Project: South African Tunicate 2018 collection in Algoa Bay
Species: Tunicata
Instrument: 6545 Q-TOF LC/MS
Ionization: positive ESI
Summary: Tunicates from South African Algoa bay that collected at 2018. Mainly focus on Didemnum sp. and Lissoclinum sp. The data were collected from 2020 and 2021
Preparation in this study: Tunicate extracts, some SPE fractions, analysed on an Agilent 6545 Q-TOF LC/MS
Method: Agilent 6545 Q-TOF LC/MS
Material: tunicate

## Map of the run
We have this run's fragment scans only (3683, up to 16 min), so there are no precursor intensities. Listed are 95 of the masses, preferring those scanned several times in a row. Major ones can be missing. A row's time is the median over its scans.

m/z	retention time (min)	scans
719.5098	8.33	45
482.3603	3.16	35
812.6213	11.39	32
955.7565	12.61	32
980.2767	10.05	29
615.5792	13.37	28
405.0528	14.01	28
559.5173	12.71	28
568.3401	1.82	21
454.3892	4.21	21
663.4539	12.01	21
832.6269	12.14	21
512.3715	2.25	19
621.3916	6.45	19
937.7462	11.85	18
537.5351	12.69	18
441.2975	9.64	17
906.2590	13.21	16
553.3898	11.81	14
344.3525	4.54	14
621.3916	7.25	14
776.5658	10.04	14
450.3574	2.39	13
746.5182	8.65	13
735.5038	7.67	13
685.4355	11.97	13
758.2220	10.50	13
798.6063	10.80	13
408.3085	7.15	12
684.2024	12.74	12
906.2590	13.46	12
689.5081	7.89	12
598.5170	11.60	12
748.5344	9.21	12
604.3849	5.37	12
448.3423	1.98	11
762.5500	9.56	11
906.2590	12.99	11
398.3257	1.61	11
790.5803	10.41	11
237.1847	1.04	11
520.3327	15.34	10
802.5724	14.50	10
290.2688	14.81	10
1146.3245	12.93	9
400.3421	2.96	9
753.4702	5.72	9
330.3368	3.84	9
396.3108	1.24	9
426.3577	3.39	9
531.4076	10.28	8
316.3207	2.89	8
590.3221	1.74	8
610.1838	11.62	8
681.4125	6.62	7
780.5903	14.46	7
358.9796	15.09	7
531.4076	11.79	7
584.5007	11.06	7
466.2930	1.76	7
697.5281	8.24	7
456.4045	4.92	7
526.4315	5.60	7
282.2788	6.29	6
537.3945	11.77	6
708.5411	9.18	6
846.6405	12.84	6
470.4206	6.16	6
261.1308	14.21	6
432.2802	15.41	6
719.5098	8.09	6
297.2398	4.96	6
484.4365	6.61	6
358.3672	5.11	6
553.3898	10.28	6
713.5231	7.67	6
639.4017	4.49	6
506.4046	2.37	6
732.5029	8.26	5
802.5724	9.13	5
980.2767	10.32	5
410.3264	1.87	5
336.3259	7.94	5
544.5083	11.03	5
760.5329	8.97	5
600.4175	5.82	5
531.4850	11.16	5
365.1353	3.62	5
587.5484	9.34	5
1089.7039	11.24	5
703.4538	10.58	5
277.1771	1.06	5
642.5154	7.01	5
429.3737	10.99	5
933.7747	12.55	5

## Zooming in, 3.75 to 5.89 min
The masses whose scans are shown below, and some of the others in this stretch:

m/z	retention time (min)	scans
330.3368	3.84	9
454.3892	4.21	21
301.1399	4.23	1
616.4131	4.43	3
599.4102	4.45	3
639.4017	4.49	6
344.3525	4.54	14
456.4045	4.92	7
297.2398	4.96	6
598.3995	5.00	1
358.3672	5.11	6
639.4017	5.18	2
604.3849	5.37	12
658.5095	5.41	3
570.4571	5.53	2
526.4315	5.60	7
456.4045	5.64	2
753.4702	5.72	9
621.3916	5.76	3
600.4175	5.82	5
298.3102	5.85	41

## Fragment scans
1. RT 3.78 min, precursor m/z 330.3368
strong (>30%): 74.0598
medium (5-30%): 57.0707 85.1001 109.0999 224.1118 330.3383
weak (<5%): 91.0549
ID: The ion is C20H44NO2+.
Ranked candidates for C20H40O2 [M+NH4]+: eicosanoate, CCCCCCCCCCCCCCCCCCCC(=O)O, p=0.17 | not listed, p=0.83
Assigned peaks: 57.0707: C4H9+ | 74.0598: C3H8NO+ | 85.1001: C6H13+ | 330.3383: C20H44NO2+ (precursor)

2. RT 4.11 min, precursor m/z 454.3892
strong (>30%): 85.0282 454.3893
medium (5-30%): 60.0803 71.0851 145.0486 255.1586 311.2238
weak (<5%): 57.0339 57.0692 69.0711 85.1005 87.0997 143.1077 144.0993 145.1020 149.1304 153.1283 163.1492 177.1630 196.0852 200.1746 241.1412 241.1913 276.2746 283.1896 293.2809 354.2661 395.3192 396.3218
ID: Tentative composition C27H52NO4+.
Assigned peaks: 57.0339: C3H5O+ | 57.0692: C4H9+ | 60.0803: C3H10N+ | 71.0851: C5H11+ | 85.0282: C4H5O2+ | 85.1005: C6H13+ | 145.0486: C6H9O4+ | 145.1020: C11H13+ | 177.1630: C13H21+ | 255.1586: C14H23O4+ | 283.1896: C16H27O4+ | 454.3893: C27H52NO4+ (precursor)

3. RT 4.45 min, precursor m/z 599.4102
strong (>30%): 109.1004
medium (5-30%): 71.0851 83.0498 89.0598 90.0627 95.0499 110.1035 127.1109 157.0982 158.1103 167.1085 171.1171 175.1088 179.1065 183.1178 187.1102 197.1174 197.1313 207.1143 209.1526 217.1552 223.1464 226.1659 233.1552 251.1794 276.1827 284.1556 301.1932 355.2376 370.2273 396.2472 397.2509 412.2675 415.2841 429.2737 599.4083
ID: By mass alone: 171.1171 C13H15+, 109.1004 C8H13+, 95.0499 C6H7O+, 89.0598 C4H9O2+, 83.0498 C5H7O+, 71.0851 C5H11+. Possible markers: 89.0598 (polyethylene glycol unit). No confident formula. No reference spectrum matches.

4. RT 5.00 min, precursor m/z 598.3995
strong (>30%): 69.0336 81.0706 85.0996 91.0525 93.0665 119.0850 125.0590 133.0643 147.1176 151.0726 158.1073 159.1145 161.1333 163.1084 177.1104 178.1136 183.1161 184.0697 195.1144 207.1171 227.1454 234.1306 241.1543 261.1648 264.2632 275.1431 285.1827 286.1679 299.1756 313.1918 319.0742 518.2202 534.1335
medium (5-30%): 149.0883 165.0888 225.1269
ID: By mass alone: 161.1333 C12H17+, 147.1176 C11H15+, 119.0850 C9H11+, 81.0706 C6H9+, 69.0336 C4H5O+. No confident formula. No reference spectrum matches.

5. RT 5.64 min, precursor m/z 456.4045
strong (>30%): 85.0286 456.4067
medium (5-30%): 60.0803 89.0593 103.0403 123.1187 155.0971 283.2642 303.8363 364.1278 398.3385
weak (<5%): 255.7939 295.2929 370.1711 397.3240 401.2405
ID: Tentative composition C27H54NO4+.
Assigned peaks: 60.0803: C3H10N+ | 85.0286: C4H5O2+ | 283.2642: C18H35O2+ | 456.4067: C27H54NO4+ (precursor)

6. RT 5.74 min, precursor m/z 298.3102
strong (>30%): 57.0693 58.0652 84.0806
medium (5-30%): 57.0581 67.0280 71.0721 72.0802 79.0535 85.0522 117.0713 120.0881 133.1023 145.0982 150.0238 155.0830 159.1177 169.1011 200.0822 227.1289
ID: C19H40NO+; most likely C19H39NO as [M+H]+. No structure assigned.
Ranked candidates for C19H39NO [M+H]+: Tridemorph, CCCCCCCCCCCCCN1CC(C)OC(C)C1, p=0.11 | not listed, p=0.89
Assigned peaks: 57.0693: C4H9+ | 58.0652: C3H8N+ | 72.0802: C4H10N+ | 79.0535: C6H7+ | 84.0806: C5H10N+

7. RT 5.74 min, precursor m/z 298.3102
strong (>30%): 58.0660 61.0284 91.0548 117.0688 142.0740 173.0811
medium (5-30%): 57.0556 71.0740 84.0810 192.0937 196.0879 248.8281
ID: C19H40NO+; most likely C19H39NO as [M+H]+. No structure assigned.

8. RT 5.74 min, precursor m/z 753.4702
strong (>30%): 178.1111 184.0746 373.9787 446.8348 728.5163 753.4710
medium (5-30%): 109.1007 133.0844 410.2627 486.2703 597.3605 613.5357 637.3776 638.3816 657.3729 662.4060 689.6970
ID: Losses from the precursor: C3H9NO2 to 662.4060. By mass alone: 109.1007 C8H13+. No confident formula. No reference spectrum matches.

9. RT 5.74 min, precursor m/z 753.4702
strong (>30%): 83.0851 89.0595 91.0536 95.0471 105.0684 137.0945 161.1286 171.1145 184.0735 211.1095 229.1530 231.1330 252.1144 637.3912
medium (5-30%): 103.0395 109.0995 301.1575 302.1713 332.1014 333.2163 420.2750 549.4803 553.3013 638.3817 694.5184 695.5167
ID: By mass alone: 103.0395 C4H7O3+, 91.0536 C7H7+, 89.0595 C4H9O2+, 83.0851 C6H11+. Possible markers: 91.0536 (benzyl or tropylium), 89.0595 (polyethylene glycol unit). No confident formula. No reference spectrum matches.

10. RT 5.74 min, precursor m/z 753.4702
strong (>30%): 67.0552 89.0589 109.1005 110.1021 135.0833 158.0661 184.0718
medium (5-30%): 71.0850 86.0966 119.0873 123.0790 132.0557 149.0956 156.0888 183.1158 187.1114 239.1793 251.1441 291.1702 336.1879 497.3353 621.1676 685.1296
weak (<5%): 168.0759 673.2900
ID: By mass alone: 109.1005 C8H13+, 89.0589 C4H9O2+, 86.0966 C5H12N+, 71.0850 C5H11+. Possible markers: 89.0589 (polyethylene glycol unit). No confident formula. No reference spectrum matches.

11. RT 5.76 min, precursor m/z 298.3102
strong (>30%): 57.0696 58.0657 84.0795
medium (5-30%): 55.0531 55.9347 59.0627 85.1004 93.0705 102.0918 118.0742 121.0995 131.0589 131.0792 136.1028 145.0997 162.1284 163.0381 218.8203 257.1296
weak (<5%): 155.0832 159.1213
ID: C19H40NO+; most likely C19H39NO as [M+H]+. No structure assigned.
Assigned peaks: 57.0696: C4H9+ | 58.0657: C3H8N+ | 85.1004: C6H13+ | 93.0705: C7H9+ | 102.0918: C5H12NO+

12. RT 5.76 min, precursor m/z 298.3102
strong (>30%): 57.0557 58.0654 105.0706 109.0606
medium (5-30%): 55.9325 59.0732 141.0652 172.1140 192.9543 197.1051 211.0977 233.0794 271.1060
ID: C19H40NO+; most likely C19H39NO as [M+H]+. No structure assigned. Some main peaks are unassigned, so the spectrum may be mixed.

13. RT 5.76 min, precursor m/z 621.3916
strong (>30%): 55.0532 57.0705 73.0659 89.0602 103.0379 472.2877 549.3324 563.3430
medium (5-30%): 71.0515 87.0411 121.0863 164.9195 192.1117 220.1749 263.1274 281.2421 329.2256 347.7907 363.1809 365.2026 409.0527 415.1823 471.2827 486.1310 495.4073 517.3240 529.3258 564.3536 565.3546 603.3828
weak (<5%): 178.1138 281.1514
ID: Losses from the precursor: H2O to 603.3828. By mass alone: 121.0863 C5H13O3+, 89.0602 C4H9O2+, 57.0705 C4H9+. Possible markers: 89.0602 (polyethylene glycol unit). No confident formula. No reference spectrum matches.

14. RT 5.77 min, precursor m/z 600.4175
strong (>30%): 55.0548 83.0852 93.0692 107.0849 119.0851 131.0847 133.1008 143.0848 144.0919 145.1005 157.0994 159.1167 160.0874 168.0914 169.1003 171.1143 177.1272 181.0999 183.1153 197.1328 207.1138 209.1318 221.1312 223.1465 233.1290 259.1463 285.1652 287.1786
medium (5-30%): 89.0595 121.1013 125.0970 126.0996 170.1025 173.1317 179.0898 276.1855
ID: By mass alone: 173.1317 C13H17+, 169.1003 C13H13+, 159.1167 C12H15+, 145.1005 C11H13+, 143.0848 C11H11+, 133.1008 C10H13+, 131.0847 C10H11+, 121.1013 C9H13+, 119.0851 C9H11+, 107.0849 C8H11+, 93.0692 C7H9+, 89.0595 C4H9O2+, 83.0852 C6H11+, 55.0548 C4H7+. Possible markers: 89.0595 (polyethylene glycol unit). No confident formula. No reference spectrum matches.

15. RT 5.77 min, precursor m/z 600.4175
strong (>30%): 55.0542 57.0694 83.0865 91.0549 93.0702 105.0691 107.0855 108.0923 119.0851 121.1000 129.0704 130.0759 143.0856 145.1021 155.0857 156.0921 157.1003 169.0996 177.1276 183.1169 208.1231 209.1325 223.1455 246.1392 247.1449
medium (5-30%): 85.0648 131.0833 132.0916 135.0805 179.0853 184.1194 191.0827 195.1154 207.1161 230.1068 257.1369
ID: By mass alone: 157.1003 C12H13+, 155.0857 C12H11+, 143.0856 C11H11+, 135.0805 C9H11O+, 129.0704 C10H9+, 119.0851 C9H11+, 107.0855 C8H11+, 105.0691 C8H9+, 93.0702 C7H9+, 91.0549 C7H7+, 85.0648 C5H9O+, 57.0694 C4H9+, 55.0542 C4H7+. Possible markers: 91.0549 (benzyl or tropylium). Ranked ion formulas (unconfirmed): C36H59NO4P+, score 0.14. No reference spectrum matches.

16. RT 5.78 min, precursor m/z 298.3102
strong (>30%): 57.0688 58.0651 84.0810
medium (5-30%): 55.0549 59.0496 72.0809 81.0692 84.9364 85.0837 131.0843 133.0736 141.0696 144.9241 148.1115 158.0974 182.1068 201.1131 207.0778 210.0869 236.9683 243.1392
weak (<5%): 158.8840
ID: C19H40NO+; most likely C19H39NO as [M+H]+. No structure assigned.
Ranked candidates for C19H39NO [M+H]+: Tridemorph, CCCCCCCCCCCCCN1CC(C)OC(C)C1, p=0.10 | not listed, p=0.90
Assigned peaks: 55.0549: C4H7+ | 58.0651: C3H8N+ | 59.0496: C3H7O+ | 72.0809: C4H10N+ | 81.0692: C6H9+ | 84.0810: C5H10N+

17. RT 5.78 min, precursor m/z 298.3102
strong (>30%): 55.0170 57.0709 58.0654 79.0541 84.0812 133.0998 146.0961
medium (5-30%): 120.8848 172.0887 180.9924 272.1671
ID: C19H40NO+; most likely C19H39NO as [M+H]+. No structure assigned.
Ranked candidates for C19H39NO [M+H]+: Tridemorph, CCCCCCCCCCCCCN1CC(C)OC(C)C1, p=0.30 | not listed, p=0.70
Assigned peaks: 55.0170: C3H3O+ | 58.0654: C3H8N+ | 79.0541: C6H7+ | 84.0812: C5H10N+

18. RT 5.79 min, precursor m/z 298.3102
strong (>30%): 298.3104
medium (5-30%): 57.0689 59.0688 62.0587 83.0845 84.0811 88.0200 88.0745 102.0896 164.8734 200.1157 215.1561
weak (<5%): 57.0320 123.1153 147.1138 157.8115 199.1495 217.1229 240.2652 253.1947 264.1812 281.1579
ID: Tentative composition C19H40NO+.

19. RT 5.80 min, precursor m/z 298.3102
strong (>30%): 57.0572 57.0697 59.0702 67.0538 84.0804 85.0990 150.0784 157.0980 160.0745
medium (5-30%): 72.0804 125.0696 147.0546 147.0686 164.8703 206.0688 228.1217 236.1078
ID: C19H40NO+; most likely C19H39NO as [M+H]+. No structure assigned.

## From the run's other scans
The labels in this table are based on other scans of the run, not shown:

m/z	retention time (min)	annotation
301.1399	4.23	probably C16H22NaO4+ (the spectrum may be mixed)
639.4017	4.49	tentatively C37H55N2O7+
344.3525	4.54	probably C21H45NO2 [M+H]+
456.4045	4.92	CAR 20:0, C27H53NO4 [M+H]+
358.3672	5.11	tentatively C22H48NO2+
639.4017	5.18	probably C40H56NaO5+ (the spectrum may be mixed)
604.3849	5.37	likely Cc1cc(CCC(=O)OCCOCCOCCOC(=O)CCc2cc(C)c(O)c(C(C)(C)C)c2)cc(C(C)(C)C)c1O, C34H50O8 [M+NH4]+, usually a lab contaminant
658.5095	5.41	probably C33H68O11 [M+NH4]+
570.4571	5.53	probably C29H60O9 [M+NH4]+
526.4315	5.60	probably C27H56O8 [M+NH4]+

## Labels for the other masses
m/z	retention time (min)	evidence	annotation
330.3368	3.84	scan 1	C20H44NO2+
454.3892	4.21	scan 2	tentatively C27H52NO4+
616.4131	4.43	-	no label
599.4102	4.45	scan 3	no label
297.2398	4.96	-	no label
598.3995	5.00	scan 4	no label
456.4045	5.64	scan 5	tentatively C27H54NO4+
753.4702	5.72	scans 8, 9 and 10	no label
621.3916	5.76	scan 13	no label
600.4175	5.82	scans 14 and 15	no label
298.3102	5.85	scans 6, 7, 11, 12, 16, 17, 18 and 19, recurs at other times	probably C19H39NO [M+H]+ (perhaps background, or a peak's tail)